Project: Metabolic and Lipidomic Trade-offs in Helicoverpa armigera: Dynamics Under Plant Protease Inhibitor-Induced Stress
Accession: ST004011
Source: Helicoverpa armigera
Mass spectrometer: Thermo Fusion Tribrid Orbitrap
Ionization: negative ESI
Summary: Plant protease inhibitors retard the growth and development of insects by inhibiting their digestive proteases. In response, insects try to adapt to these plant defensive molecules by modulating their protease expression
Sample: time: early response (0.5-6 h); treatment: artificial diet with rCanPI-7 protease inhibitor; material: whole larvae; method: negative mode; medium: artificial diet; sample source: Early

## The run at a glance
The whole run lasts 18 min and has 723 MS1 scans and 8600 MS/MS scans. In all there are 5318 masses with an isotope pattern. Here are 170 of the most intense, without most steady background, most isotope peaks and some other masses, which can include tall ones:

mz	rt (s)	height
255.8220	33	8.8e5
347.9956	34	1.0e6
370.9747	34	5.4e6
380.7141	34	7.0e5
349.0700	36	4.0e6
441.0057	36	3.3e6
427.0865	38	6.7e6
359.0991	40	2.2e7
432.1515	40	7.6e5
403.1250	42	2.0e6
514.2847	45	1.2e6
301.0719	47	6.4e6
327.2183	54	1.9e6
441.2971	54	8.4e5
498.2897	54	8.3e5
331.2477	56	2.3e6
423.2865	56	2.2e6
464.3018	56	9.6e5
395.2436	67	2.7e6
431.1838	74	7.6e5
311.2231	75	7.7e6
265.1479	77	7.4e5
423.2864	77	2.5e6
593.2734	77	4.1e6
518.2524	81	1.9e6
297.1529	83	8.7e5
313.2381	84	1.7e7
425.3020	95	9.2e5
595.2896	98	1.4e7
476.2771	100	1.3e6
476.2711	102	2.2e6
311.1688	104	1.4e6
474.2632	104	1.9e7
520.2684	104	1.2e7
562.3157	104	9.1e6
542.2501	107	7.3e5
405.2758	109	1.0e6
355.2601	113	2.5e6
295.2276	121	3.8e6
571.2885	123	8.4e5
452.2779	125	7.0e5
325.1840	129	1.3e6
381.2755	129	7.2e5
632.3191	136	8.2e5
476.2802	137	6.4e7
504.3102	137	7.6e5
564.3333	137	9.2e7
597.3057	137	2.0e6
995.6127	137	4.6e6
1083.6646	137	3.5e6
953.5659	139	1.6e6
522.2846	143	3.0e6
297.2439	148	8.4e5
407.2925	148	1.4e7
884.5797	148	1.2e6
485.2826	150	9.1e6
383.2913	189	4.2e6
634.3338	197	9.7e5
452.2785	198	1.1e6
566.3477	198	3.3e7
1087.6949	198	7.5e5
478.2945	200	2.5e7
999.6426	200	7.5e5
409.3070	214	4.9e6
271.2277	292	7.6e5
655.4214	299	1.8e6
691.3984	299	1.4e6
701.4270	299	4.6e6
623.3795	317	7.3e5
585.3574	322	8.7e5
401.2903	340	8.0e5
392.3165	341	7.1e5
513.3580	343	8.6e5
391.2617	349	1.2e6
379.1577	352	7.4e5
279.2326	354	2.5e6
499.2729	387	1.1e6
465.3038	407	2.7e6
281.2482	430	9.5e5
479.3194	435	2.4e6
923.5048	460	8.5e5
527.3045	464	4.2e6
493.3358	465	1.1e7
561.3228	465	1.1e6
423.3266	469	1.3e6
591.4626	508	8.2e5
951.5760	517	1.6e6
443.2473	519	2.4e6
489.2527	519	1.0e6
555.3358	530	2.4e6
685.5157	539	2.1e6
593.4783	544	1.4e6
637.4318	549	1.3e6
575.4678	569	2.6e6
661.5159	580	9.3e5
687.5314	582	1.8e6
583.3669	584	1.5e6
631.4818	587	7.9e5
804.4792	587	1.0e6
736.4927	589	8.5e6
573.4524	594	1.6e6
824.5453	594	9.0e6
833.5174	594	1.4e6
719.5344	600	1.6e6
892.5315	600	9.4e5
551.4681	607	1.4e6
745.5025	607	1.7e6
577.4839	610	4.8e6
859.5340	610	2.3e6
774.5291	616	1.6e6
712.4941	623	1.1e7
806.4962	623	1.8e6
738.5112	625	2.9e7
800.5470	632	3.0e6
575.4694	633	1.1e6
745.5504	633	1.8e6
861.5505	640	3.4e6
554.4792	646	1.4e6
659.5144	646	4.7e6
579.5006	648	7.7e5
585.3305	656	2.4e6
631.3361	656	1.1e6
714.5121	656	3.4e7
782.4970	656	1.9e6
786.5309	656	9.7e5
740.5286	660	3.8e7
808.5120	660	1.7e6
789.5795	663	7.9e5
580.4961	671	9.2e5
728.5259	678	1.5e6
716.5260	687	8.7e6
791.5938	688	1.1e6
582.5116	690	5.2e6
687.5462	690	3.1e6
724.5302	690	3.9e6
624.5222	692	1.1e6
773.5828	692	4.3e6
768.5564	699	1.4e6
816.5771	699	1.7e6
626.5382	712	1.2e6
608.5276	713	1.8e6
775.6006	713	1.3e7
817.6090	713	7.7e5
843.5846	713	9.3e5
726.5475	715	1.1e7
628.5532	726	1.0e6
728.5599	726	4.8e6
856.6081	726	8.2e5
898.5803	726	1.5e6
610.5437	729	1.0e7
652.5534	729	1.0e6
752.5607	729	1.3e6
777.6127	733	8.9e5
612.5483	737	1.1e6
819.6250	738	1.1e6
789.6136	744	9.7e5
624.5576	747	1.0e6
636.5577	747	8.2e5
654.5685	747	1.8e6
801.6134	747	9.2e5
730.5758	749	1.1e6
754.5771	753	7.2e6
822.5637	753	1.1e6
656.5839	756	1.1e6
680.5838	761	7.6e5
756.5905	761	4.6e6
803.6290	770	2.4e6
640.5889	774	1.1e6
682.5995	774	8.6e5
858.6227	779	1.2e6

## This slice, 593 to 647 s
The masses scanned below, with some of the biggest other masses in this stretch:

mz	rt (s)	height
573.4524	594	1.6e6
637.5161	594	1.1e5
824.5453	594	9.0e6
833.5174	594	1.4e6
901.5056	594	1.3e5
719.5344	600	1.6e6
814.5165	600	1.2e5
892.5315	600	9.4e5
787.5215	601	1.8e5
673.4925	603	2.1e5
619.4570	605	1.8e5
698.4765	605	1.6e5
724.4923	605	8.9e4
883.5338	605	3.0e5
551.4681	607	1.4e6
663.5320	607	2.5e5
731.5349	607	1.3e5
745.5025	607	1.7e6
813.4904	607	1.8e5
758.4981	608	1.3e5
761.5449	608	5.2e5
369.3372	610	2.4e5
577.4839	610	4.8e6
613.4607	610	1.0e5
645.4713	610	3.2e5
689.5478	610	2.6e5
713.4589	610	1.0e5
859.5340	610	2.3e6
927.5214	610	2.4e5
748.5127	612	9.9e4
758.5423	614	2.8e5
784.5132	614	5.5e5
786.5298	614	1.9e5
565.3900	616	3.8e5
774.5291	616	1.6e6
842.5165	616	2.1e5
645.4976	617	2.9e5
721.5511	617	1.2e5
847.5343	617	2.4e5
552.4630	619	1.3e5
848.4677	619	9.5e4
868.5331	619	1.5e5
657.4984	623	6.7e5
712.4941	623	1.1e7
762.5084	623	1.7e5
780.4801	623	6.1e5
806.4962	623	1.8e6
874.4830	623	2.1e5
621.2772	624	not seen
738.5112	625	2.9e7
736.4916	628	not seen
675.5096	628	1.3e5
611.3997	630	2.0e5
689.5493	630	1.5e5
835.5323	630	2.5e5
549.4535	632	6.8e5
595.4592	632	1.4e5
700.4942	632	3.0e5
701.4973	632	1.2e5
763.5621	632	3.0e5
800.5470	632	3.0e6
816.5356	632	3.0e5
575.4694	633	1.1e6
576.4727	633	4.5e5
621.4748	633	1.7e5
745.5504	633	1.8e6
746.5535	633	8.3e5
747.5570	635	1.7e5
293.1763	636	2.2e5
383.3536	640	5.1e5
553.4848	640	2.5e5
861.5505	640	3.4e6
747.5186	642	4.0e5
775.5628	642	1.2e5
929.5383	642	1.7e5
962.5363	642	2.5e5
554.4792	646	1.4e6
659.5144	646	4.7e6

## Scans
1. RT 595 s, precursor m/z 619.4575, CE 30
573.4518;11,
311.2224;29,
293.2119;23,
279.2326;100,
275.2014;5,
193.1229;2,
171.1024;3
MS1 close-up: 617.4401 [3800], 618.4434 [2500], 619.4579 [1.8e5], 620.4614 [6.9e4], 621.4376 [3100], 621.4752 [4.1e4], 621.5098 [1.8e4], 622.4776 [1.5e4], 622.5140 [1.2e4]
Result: The ion is C37H63O7-. Class: Fatty Acyls. Another ion of the same compound would help confirm this.
Peaks:
- m/z 573.4518 C36H61O5- loss of CH2O2
- m/z 311.2224 C18H31O4-
- m/z 293.2119 C18H29O3-
- m/z 279.2326 C18H31O2-
- m/z 275.2014 C18H27O2-

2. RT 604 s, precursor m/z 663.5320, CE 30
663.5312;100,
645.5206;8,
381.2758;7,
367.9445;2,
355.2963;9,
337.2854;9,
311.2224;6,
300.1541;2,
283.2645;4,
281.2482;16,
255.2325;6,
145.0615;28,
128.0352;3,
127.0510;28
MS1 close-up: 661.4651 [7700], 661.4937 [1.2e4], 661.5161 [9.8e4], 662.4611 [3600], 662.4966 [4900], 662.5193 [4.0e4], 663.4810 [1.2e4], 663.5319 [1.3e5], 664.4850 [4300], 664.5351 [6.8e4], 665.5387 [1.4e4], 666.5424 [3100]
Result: C39H71N2O6-; most likely C39H72N2O6 as [M-H]-. No structure assigned. Class: Carboxylic acids and derivatives.
Peaks:
- m/z 663.5312 C39H71N2O6- precursor
- m/z 645.5206 C39H69N2O5- loss of H2O
- m/z 381.2758 C21H37N2O4-
- m/z 355.2963 C20H39N2O3-
- m/z 337.2854 C20H37N2O2-
- m/z 311.2224 C18H31O4-
- m/z 283.2645 C18H35O2-
- m/z 281.2482 C18H33O2-
- m/z 255.2325 C16H31O2-
- m/z 145.0615 C5H9N2O3-
- m/z 128.0352 C5H6NO3-
- m/z 127.0510 C5H7N2O2-
Chance of each structure for C39H72N2O6 [M-H]-:
- CCCCCCCCC=CCCCCCCCC(=O)OC(CCCCCCCC)CCCCCCC(=O)NC(CCC(N)=O)C(=O)O (in silico): 0.07
- CCCCCCCCC=CCCCCCCCC(=O)OCCCCCCCCCCCCCCCC(=O)NC(CCC(N)=O)C(=O)O (in silico): 0.05
- CCCCCCCCC=CCCCCCCCC(=O)OC(CCCCCCCCC)CCCCCC(=O)NC(CCC(N)=O)C(=O)O (in silico): 0.04
- other: 0.84

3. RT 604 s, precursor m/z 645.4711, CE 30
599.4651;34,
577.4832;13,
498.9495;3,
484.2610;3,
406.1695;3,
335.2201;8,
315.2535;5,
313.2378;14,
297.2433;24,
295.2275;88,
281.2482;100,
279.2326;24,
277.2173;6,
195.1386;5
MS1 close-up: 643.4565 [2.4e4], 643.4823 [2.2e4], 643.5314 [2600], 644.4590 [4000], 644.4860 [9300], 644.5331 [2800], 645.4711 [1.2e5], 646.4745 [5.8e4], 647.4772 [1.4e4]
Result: The ion is C37H66NaO7-. Class: Fatty Acyls. Another ion of the same compound would help confirm this.
Peaks:
- m/z 599.4651 C36H64NaO5- loss of CH2O2
- m/z 335.2201 C18H32NaO4-
- m/z 315.2535 C18H35O4-
- m/z 313.2378 C18H33O4-
- m/z 297.2433 C18H33O3-
- m/z 295.2275 C18H31O3-
- m/z 281.2482 C18H33O2-
- m/z 279.2326 C18H31O2-
- m/z 277.2173 C18H29O2-
- m/z 195.1386 C12H19O2-

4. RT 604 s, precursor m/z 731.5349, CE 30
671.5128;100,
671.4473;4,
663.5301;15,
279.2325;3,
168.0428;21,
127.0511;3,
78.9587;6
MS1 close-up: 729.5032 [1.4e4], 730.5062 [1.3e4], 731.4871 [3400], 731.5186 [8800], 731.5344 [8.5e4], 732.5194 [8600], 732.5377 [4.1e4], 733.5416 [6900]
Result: Fragments are those of a sphingomyelin. Mass fits SM 33:2;O2, C38H75N2O6P, as [M+HCOO]-.
Peaks:
- m/z 671.5128 C37H72N2O6P- loss of C2H4O2
- m/z 168.0428 C4H11NO4P-
- m/z 78.9587 O3P-

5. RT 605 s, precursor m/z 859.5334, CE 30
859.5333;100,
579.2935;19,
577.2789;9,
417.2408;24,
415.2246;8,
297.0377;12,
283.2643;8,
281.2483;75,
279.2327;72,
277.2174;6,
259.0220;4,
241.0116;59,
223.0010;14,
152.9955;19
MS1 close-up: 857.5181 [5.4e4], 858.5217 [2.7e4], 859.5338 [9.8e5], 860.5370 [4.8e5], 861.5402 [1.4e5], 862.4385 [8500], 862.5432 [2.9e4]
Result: Level 3: PI 18:1_18:2 | C45H81O13P | [M-H]-.
Peaks:
- m/z 859.5333 C45H80O13P- precursor
- m/z 579.2935 C27H48O11P-
- m/z 577.2789 C27H46O11P-
- m/z 415.2246 C21H36O6P-
- m/z 297.0377 C9H14O9P-
- m/z 283.2643 C18H35O2-
- m/z 281.2483 C18H33O2-
- m/z 279.2327 C18H31O2-
- m/z 277.2174 C18H29O2-
- m/z 259.0220 C6H12O9P-
- m/z 241.0116 C6H10O8P-
- m/z 223.0010 C6H8O7P-
- m/z 152.9955 C3H6O5P-

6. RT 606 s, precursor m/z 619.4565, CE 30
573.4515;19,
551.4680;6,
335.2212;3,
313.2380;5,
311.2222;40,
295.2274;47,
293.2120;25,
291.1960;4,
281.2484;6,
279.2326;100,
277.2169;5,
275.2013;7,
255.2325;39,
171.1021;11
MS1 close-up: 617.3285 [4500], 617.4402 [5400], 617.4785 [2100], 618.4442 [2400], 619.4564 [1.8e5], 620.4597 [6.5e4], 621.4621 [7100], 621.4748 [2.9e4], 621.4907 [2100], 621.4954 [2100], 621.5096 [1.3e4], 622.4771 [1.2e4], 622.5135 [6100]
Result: The ion is C35H64NaO7-. Class: Fatty Acyls. Another ion of the same compound would help confirm this.
Peaks:
- m/z 573.4515 C34H62NaO5- loss of CH2O2
- m/z 313.2380 C18H33O4-
- m/z 311.2222 C18H31O4-
- m/z 295.2274 C18H31O3-
- m/z 293.2120 C18H29O3-
- m/z 291.1960 C18H27O3-
- m/z 281.2484 C18H33O2-
- m/z 279.2326 C18H31O2-
- m/z 277.2169 C18H29O2-
- m/z 275.2013 C18H27O2-
- m/z 255.2325 C16H31O2-
- m/z 171.1021 C9H15O3-

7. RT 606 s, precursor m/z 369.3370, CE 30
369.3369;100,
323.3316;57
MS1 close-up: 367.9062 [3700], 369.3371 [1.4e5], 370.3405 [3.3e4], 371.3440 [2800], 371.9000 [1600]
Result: The ion is C23H45O3-. Class: Fatty Acyls.
Peaks:
- m/z 369.3369 C23H45O3- precursor
- m/z 323.3316 C22H43O- loss of CH2O2

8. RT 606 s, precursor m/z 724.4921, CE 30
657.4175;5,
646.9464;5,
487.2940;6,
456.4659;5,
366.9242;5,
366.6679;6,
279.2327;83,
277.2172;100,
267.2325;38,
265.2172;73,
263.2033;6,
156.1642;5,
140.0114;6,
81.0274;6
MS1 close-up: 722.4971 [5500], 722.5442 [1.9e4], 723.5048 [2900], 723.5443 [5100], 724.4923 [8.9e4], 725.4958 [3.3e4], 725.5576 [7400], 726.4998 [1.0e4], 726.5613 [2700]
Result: Lipid: PE 35:4 (C40H72NO8P, [M-H]-). Sum composition; the individual chains are not resolved.
Peaks:
- m/z 279.2327 C18H31O2-
- m/z 277.2172 C18H29O2-
- m/z 267.2325 C17H31O2-
- m/z 265.2172 C17H29O2-
- m/z 140.0114 C2H7NO4P-

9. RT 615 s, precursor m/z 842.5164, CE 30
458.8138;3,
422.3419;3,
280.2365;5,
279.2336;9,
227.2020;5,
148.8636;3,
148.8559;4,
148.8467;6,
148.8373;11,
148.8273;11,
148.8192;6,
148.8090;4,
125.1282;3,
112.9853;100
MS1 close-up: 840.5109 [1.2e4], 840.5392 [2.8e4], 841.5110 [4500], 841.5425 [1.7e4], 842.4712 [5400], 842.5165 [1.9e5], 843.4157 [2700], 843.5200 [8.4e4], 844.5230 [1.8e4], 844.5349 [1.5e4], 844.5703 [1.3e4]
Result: The ion is C42H78NNaO12P-. Another ion of the same compound would help confirm this.
Peaks:
- m/z 279.2336 C18H31O2-
- m/z 227.2020 C14H27O2-
- m/z 112.9853 C2H2NaO4-

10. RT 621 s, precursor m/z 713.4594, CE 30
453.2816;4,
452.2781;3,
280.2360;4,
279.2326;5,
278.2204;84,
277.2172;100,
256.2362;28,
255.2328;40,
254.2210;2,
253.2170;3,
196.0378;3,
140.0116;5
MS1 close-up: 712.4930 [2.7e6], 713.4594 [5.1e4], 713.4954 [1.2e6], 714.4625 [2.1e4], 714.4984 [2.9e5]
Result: Ranked ion formulas (unconfirmed): C37H65N2O11-, score 0.24. The spectrum may be mixed.

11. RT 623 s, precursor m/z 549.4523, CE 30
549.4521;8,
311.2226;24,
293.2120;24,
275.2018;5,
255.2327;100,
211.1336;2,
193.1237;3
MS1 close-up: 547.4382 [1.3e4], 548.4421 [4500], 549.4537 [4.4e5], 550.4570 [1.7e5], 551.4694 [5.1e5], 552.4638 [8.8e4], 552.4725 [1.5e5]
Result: The ion is C34H61O5-. Class: Fatty Acyls.
Peaks:
- m/z 549.4521 C34H61O5- precursor
- m/z 311.2226 C18H31O4-
- m/z 293.2120 C18H29O3-
- m/z 275.2018 C18H27O2-
- m/z 255.2327 C16H31O2-

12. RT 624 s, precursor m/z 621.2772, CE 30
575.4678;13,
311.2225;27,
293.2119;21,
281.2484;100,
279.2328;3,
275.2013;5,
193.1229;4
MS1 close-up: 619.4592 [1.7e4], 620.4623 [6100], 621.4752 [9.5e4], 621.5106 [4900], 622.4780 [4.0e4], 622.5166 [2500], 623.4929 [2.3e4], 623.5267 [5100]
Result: Ranked ion formulas (unconfirmed): C28H45O15-, score 0.85; C29H49O10S2-, score 0.11. If C28H45O15-: fragments: 311.2225 C18H31O4-, 293.2119 C18H29O3-, 281.2484 C18H33O2-, 275.2013 C18H27O2-, 193.1229 C12H17O2-.

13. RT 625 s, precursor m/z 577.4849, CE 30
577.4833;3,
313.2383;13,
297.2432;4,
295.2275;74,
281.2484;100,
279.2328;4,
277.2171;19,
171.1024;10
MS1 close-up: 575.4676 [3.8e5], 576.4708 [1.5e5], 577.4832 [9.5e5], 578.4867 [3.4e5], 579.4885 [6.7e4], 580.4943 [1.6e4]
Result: The ion is C36H65O5-. Class: Fatty Acyls.
Peaks:
- m/z 577.4833 C36H65O5- precursor
- m/z 313.2383 C18H33O4-
- m/z 295.2275 C18H31O3-
- m/z 281.2484 C18H33O2-
- m/z 277.2171 C18H29O2-
- m/z 171.1024 C9H15O3-

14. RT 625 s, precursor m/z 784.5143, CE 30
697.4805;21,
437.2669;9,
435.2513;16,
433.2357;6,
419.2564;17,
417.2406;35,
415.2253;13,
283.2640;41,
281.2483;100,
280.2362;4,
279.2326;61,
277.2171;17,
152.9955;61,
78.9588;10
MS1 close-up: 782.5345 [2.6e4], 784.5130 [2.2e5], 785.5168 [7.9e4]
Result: Fragments are those of a phosphatidylserine. Mass fits PS 18:1_18:2, C42H76NO10P, as [M-H]-.
Peaks:
- m/z 697.4805 C39H70O8P- loss of C3H5NO2
- m/z 437.2669 C21H42O7P-
- m/z 435.2513 C21H40O7P-
- m/z 433.2357 C21H38O7P-
- m/z 417.2406 C21H38O6P-
- m/z 283.2640 C18H35O2-
- m/z 281.2483 C18H33O2-
- m/z 279.2326 C18H31O2-
- m/z 277.2171 C18H29O2-
- m/z 152.9955 C3H6O5P-
- m/z 78.9588 O3P-

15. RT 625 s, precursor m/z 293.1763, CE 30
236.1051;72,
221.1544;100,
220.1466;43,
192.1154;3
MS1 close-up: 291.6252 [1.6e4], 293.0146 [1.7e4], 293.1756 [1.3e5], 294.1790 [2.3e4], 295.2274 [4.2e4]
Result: Formula only (level 4): ion C17H25O4-; adduct uncertain.
Peaks:
- m/z 236.1051 C13H16O4-•
- m/z 221.1544 C14H21O2- loss of C3H4O2
- m/z 220.1466 C14H20O2-•

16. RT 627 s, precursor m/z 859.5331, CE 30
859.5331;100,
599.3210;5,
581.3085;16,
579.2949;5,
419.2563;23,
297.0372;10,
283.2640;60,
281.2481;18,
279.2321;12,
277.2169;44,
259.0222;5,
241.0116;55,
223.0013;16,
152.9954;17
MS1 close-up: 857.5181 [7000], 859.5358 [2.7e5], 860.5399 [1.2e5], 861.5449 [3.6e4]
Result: phosphatidylinositol; PI 18:0_18:3; C45H81O13P; [M-H]-.
Peaks:
- m/z 859.5331 C45H80O13P- precursor
- m/z 599.3210 C27H52O12P-
- m/z 581.3085 C27H50O11P-
- m/z 579.2949 C27H48O11P-
- m/z 419.2563 C21H40O6P-
- m/z 297.0372 C9H14O9P-
- m/z 283.2640 C18H35O2-
- m/z 281.2481 C18H33O2-
- m/z 279.2321 C18H31O2-
- m/z 277.2169 C18H29O2-
- m/z 259.0222 C6H12O9P-
- m/z 241.0116 C6H10O8P-
- m/z 223.0013 C6H8O7P-
- m/z 152.9954 C3H6O5P-

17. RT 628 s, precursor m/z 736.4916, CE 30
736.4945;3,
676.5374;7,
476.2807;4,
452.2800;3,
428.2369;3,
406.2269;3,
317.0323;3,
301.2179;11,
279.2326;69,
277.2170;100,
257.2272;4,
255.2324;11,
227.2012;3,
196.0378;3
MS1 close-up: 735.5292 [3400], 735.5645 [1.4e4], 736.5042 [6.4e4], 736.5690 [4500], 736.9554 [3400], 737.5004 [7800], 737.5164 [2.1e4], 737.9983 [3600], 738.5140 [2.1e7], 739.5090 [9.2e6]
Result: Level 3: PE 18:2_18:3 | C41H72NO8P | [M-H]-.
Peaks:
- m/z 736.4945 C41H71NO8P- precursor
- m/z 301.2179 C20H29O2-
- m/z 279.2326 C18H31O2-
- m/z 277.2170 C18H29O2-
- m/z 257.2272 C19H29-
- m/z 255.2324 C16H31O2-

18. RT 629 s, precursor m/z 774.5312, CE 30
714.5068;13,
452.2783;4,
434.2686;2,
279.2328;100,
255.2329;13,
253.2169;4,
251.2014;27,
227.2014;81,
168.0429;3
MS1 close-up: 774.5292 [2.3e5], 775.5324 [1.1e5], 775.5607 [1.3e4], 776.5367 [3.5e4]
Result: PC 14:0_18:2, C40H76NO8P, [M+HCOO]-; phosphatidylcholine by its class-specific fragments.
Peaks:
- m/z 714.5068 C39H73NO8P- loss of C2H4O2
- m/z 279.2328 C18H31O2-
- m/z 255.2329 C16H31O2-
- m/z 251.2014 C16H27O2-
- m/z 227.2014 C14H27O2-

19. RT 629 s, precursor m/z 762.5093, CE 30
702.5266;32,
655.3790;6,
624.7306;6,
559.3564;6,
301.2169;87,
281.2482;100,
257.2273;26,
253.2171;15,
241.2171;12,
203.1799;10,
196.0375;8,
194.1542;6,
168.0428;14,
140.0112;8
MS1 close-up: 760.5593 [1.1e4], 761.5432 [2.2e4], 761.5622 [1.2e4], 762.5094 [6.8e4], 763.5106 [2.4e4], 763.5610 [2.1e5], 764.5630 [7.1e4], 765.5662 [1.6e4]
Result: The fragments point to phosphatidylethanolamine: PE 18:1_20:5, C43H74NO8P, [M-H]-.
Peaks:
- m/z 559.3564 C33H52O5P-
- m/z 301.2169 C20H29O2-
- m/z 281.2482 C18H33O2-
- m/z 257.2273 C19H29-
- m/z 253.2171 C16H29O2-
- m/z 241.2171 C15H29O2-
- m/z 203.1799 C15H23-
- m/z 196.0375 C5H11NO5P-
- m/z 194.1542 C12H20NO-
- m/z 168.0428 C4H11NO4P-
- m/z 140.0112 C2H7NO4P-

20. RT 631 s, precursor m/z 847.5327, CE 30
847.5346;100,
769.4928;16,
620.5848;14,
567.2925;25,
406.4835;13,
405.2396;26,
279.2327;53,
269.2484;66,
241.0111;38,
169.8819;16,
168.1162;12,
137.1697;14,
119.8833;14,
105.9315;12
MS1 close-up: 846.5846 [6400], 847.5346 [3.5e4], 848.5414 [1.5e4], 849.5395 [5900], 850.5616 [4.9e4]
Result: phosphatidylinositol; PI 17:0_18:2; C44H81O13P; [M-H]-.
Peaks:
- m/z 847.5346 C44H80O13P- precursor
- m/z 567.2925 C26H48O11P-
- m/z 405.2396 C20H38O6P-
- m/z 279.2327 C18H31O2-
- m/z 269.2484 C17H33O2-
- m/z 241.0111 C6H10O8P-

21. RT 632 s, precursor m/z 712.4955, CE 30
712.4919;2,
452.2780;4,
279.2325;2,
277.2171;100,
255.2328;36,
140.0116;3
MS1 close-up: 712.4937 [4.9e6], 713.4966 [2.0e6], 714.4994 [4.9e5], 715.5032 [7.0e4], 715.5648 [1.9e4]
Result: Lipid: PE 16:0_18:3 (C39H72NO8P, [M-H]-). Chain lengths come from the fragments; sn-positions and double-bond positions are open.
Peaks:
- m/z 712.4919 C39H71NO8P- precursor
- m/z 452.2780 C21H43NO7P-
- m/z 277.2171 C18H29O2-
- m/z 255.2328 C16H31O2-

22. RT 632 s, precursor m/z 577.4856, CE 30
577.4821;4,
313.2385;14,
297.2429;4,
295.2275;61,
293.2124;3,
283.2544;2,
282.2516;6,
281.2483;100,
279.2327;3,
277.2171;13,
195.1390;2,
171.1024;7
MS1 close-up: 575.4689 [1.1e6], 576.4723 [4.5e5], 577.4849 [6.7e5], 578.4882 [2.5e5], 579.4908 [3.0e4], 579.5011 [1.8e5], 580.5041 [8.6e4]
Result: The ion is C36H65O5-. Class: Fatty Acyls.
Peaks:
- m/z 577.4821 C36H65O5- precursor
- m/z 313.2385 C18H33O4-
- m/z 295.2275 C18H31O3-
- m/z 281.2483 C18H33O2-
- m/z 277.2171 C18H29O2-
- m/z 171.1024 C9H15O3-

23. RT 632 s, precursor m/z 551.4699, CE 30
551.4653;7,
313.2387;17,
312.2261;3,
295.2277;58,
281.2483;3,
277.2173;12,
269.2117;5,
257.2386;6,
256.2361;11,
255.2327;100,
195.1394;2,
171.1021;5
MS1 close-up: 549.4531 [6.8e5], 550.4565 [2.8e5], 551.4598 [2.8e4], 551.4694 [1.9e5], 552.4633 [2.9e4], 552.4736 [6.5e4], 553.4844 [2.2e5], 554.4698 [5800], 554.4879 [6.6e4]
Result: The ion is C34H63O5-. Class: Fatty Acyls.
Peaks:
- m/z 551.4653 C34H63O5- precursor
- m/z 313.2387 C18H33O4-
- m/z 295.2277 C18H31O3-
- m/z 277.2173 C18H29O2-
- m/z 269.2117 C16H29O3-
- m/z 255.2327 C16H31O2-
- m/z 171.1021 C9H15O3-

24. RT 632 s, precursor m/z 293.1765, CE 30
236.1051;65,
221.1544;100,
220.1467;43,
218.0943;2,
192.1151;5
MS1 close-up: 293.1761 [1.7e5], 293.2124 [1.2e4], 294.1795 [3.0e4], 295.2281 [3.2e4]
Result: Precursor ion composition C17H25O4-; no structure assigned.
Peaks:
- m/z 236.1051 C13H16O4-•
- m/z 221.1544 C14H21O2- loss of C3H4O2
- m/z 220.1467 C14H20O2-•

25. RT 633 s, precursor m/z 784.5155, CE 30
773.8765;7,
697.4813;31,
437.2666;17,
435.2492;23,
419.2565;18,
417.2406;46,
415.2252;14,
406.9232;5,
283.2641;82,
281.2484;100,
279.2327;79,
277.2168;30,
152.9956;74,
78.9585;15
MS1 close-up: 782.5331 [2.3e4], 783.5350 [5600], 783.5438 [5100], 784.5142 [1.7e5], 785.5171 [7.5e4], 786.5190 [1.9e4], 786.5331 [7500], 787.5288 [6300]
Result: Level 3: PS 36:3 | C42H76NO10P | [M-H]-. Only the total of carbons and double bonds is known.
Peaks:
- m/z 697.4813 C39H70O8P- loss of C3H5NO2
- m/z 437.2666 C21H42O7P-
- m/z 435.2492 C21H40O7P-
- m/z 417.2406 C21H38O6P-
- m/z 283.2641 C18H35O2-
- m/z 281.2484 C18H33O2-
- m/z 279.2327 C18H31O2-
- m/z 277.2168 C18H29O2-
- m/z 152.9956 C3H6O5P-
- m/z 78.9585 O3P-

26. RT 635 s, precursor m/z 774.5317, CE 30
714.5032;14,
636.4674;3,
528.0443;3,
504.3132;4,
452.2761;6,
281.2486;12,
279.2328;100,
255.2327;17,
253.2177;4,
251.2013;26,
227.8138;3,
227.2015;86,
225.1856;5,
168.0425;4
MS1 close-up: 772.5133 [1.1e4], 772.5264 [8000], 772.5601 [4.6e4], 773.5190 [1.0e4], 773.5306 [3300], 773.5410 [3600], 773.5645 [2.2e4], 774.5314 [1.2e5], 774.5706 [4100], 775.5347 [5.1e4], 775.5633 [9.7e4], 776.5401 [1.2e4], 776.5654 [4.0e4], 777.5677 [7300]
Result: phosphatidylcholine; PC 14:0_18:2; C40H76NO8P; [M+HCOO]-.
Peaks:
- m/z 714.5032 C39H73NO8P- loss of C2H4O2
- m/z 452.2761 C21H43NO7P-
- m/z 281.2486 C18H33O2-
- m/z 279.2328 C18H31O2-
- m/z 255.2327 C16H31O2-
- m/z 253.2177 C16H29O2-
- m/z 251.2013 C16H27O2-
- m/z 227.2015 C14H27O2-
- m/z 225.1856 C14H25O2-
- m/z 168.0425 C4H11NO4P-

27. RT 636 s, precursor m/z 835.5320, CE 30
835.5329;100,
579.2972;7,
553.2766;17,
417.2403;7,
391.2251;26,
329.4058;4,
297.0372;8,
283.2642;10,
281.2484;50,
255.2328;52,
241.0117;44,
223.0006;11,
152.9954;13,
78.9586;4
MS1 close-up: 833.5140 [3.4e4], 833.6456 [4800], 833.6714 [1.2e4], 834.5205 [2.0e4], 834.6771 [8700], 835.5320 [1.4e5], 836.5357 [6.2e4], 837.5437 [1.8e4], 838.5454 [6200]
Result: The fragments point to phosphatidylinositol: PI 16:0_18:1, C43H81O13P, [M-H]-.
Peaks:
- m/z 835.5329 C43H80O13P- precursor
- m/z 553.2766 C25H46O11P-
- m/z 417.2403 C21H38O6P-
- m/z 391.2251 C19H36O6P-
- m/z 297.0372 C9H14O9P-
- m/z 283.2642 C18H35O2-
- m/z 281.2484 C18H33O2-
- m/z 255.2328 C16H31O2-
- m/z 241.0117 C6H10O8P-
- m/z 223.0006 C6H8O7P-
- m/z 152.9954 C3H6O5P-
- m/z 78.9586 O3P-

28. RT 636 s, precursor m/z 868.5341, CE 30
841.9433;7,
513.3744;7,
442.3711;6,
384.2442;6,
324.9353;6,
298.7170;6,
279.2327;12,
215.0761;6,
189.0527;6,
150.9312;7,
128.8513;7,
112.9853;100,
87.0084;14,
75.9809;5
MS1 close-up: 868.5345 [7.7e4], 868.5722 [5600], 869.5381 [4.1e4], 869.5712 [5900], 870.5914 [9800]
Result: Ion formula probably C46H79NO12P-. A better scan would help confirm this. Much of the strong signal is not assigned to this ion.

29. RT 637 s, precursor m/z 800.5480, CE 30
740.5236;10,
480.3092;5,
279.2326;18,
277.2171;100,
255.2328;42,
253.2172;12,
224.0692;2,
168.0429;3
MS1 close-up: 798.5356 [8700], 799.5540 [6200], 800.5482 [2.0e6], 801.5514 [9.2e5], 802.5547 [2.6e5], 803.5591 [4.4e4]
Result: PC 16:0_18:3, C42H78NO8P, [M+HCOO]-; phosphatidylcholine by its class-specific fragments. Double-bond positions are not determined.
Peaks:
- m/z 740.5236 C41H75NO8P- loss of C2H4O2
- m/z 480.3092 C23H47NO7P-
- m/z 279.2326 C18H31O2-
- m/z 277.2171 C18H29O2-
- m/z 255.2328 C16H31O2-
- m/z 253.2172 C16H29O2-

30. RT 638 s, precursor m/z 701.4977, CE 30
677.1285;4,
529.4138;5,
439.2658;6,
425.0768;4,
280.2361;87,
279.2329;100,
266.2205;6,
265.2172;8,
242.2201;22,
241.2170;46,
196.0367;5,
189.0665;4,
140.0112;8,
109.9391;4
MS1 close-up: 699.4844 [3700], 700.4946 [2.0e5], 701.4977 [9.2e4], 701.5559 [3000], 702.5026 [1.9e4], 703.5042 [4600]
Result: Ion formula probably C38H71NO8P-.

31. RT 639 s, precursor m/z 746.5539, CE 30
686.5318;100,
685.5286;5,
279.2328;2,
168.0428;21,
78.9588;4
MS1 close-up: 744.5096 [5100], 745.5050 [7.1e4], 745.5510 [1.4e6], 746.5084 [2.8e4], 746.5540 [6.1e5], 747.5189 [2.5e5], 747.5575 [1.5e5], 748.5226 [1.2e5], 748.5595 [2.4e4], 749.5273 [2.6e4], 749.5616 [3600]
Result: The ion is C40H78N2O8P-. The selected precursor is its M+1 isotope peak.

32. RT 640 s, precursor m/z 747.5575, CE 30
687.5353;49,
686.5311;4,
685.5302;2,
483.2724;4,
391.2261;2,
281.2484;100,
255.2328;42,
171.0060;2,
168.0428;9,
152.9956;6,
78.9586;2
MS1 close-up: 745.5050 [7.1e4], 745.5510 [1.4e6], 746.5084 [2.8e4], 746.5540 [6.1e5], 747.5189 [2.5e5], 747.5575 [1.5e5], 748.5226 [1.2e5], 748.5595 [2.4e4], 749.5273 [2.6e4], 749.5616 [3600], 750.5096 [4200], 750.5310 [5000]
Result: Tentatively the lipid SM 34:2;O2 (C39H77N2O6P, [M+HCOO]-). The selected precursor is its M+2 isotope peak. The spectrum may be mixed.

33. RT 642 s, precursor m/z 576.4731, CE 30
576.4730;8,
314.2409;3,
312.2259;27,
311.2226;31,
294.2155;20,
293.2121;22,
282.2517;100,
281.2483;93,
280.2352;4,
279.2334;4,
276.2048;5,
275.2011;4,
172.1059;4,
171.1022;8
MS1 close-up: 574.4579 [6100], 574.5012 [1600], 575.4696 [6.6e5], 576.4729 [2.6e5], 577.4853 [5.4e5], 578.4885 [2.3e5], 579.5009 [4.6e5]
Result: Ion formula probably C36H63O5-. The selected precursor is its M+1 isotope peak.

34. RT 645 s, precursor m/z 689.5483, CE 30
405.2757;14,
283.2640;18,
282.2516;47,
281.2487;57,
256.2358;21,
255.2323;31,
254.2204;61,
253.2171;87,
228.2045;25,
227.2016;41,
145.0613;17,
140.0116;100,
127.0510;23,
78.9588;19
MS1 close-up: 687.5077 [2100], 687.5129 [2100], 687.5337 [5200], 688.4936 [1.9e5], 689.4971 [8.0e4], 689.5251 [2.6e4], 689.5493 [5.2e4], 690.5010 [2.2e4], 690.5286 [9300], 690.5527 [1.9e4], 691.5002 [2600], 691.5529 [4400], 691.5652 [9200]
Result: No confident match or formula. The spectrum may be mixed.

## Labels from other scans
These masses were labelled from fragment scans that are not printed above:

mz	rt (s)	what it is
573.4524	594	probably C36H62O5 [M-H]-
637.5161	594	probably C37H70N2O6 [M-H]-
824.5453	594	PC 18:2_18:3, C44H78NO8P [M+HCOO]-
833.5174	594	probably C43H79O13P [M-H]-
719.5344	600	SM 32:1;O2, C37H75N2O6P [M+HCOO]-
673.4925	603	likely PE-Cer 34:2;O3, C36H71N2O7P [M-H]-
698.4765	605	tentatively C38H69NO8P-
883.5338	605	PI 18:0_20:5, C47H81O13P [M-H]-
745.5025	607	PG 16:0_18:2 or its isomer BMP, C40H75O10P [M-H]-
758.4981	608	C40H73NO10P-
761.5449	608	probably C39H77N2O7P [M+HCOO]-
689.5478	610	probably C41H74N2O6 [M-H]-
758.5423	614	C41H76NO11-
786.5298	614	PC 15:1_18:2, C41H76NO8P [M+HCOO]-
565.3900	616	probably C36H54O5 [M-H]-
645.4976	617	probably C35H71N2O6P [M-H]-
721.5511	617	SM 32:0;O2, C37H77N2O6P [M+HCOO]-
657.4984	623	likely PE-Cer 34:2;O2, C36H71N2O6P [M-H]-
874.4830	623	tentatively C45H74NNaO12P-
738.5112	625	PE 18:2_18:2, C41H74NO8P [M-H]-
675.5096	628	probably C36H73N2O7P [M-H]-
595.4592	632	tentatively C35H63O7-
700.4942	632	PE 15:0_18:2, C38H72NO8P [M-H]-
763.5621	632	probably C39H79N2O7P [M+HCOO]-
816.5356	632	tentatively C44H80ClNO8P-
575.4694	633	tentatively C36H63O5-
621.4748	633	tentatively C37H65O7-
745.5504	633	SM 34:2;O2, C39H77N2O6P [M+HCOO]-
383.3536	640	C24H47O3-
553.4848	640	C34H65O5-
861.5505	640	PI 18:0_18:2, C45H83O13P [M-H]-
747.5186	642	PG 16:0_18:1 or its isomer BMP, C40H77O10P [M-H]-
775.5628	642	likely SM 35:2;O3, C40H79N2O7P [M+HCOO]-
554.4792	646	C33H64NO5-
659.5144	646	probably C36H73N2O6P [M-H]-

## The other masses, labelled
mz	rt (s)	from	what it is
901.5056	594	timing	probably [M-H+HCOONa]- of the molecule that gives 833.5174 (C43H79O13P)
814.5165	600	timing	probably [M+Cl]- of the molecule that gives 824.5453 (PC 18:2_18:3)
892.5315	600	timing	probably [M+HCOO+HCOONa]- of the molecule that gives 824.5453 (PC 18:2_18:3)
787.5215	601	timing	probably [M+HCOO+HCOONa]- of the molecule that gives 719.5344 (SM 32:1;O2)
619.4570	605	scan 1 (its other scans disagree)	probably C37H63O7-
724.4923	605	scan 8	PE 35:4, C40H72NO8P [M-H]-
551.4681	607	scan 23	C34H63O5-
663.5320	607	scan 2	probably C39H72N2O6 [M-H]-
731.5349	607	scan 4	SM 33:2;O2, C38H75N2O6P [M+HCOO]-
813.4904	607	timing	probably [M-H+HCOONa]- of the molecule that gives 745.5025 (PG 16:0_18:2 or its isomer BMP)
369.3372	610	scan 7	C23H45O3-
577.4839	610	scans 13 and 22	C36H65O5-, which with 613.4607 and 645.4713 fits [M-H]- of C36H66O5
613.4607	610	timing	probably [M+Cl]- of the molecule that gives 577.4839 (C36H66O5)
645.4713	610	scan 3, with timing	probably [M-H+HCOONa]- of the molecule that gives 577.4839 (C36H66O5)
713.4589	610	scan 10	unassigned
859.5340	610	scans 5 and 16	PI 18:1_18:2, C45H81O13P [M-H]-
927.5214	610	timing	probably [M-H+HCOONa]- of the molecule that gives 859.5340 (PI 18:1_18:2)
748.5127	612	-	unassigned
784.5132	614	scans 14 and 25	PS 18:1_18:2, C42H76NO10P [M-H]-
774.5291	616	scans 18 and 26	PC 14:0_18:2, C40H76NO8P [M+HCOO]-
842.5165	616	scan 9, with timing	probably [M+HCOO+HCOONa]- of the molecule that gives 774.5291 (PC 14:0_18:2)
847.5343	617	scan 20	PI 17:0_18:2, C44H81O13P [M-H]-
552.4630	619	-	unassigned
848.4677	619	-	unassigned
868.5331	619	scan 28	tentatively C46H79NO12P- (the spectrum may be mixed)
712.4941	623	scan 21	PE 16:0_18:3, C39H72NO8P [M-H]-
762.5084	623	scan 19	PE 18:1_20:5, C43H74NO8P [M-H]-
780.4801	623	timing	probably [M-H+HCOONa]- of the molecule that gives 712.4941 (PE 16:0_18:3)
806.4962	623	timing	probably [M-H+HCOONa]- of the molecule that gives 738.5112 (PE 18:2_18:2)
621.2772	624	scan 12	unassigned
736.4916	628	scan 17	PE 18:2_18:3, C41H72NO8P [M-H]- (not in the survey scan, so doubtful)
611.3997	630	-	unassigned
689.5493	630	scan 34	unassigned
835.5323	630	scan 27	PI 16:0_18:1, C43H81O13P [M-H]-
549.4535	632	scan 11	C34H61O5-
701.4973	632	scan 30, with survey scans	probably an isotope peak of 700.4942
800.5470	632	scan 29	PC 16:0_18:3, C42H78NO8P [M+HCOO]-
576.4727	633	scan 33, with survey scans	probably an isotope peak of 575.4694
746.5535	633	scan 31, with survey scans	probably an isotope peak of 745.5504
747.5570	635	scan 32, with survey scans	probably an isotope peak of 745.5504
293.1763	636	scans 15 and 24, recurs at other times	C17H25O4- (perhaps background, or a peak's tail)
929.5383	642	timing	probably [M-H+HCOONa]- of the molecule that gives 861.5505 (PI 18:0_18:2)
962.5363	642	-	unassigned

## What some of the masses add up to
- At 594 s, 3 masses probably come from one molecule, PC 18:2_18:3 (C44H78NO8P): 824.5453 [M+HCOO]-, 814.5165 [M+Cl]- and 892.5315 [M+HCOO+HCOONa]-.
- At 594 s, 2 masses probably come from one molecule, C43H79O13P: 833.5174 [M-H]- and 901.5056 [M-H+HCOONa]-.
- At 600 s, 2 masses probably come from one molecule, SM 32:1;O2 (C37H75N2O6P): 719.5344 [M+HCOO]- and 787.5215 [M+HCOO+HCOONa]-.
- At 607 s, 2 masses probably come from one molecule, PG 16:0_18:2 or its isomer BMP (C40H75O10P): 745.5025 [M-H]- and 813.4904 [M-H+HCOONa]-.
- At 610 s, 2 masses probably come from one molecule, PI 18:1_18:2 (C45H81O13P): 859.5340 [M-H]- and 927.5214 [M-H+HCOONa]-.
- At 610 s, 3 masses probably come from one molecule, C36H66O5: 577.4839 [M-H]-, 613.4607 [M+Cl]- and 645.4713 [M-H+HCOONa]-.
- At 616 s, 2 masses probably come from one molecule, PC 14:0_18:2 (C40H76NO8P): 774.5291 [M+HCOO]- and 842.5165 [M+HCOO+HCOONa]-.
- At 623 s, 2 masses probably come from one molecule, PE 16:0_18:3 (C39H72NO8P): 712.4941 [M-H]- and 780.4801 [M-H+HCOONa]-.
- At 625 s, 2 masses probably come from one molecule, PE 18:2_18:2 (C41H74NO8P): 738.5112 [M-H]- and 806.4962 [M-H+HCOONa]-.
- At 640 s, 2 masses probably come from one molecule, PI 18:0_18:2 (C45H83O13P): 861.5505 [M-H]- and 929.5383 [M-H+HCOONa]-.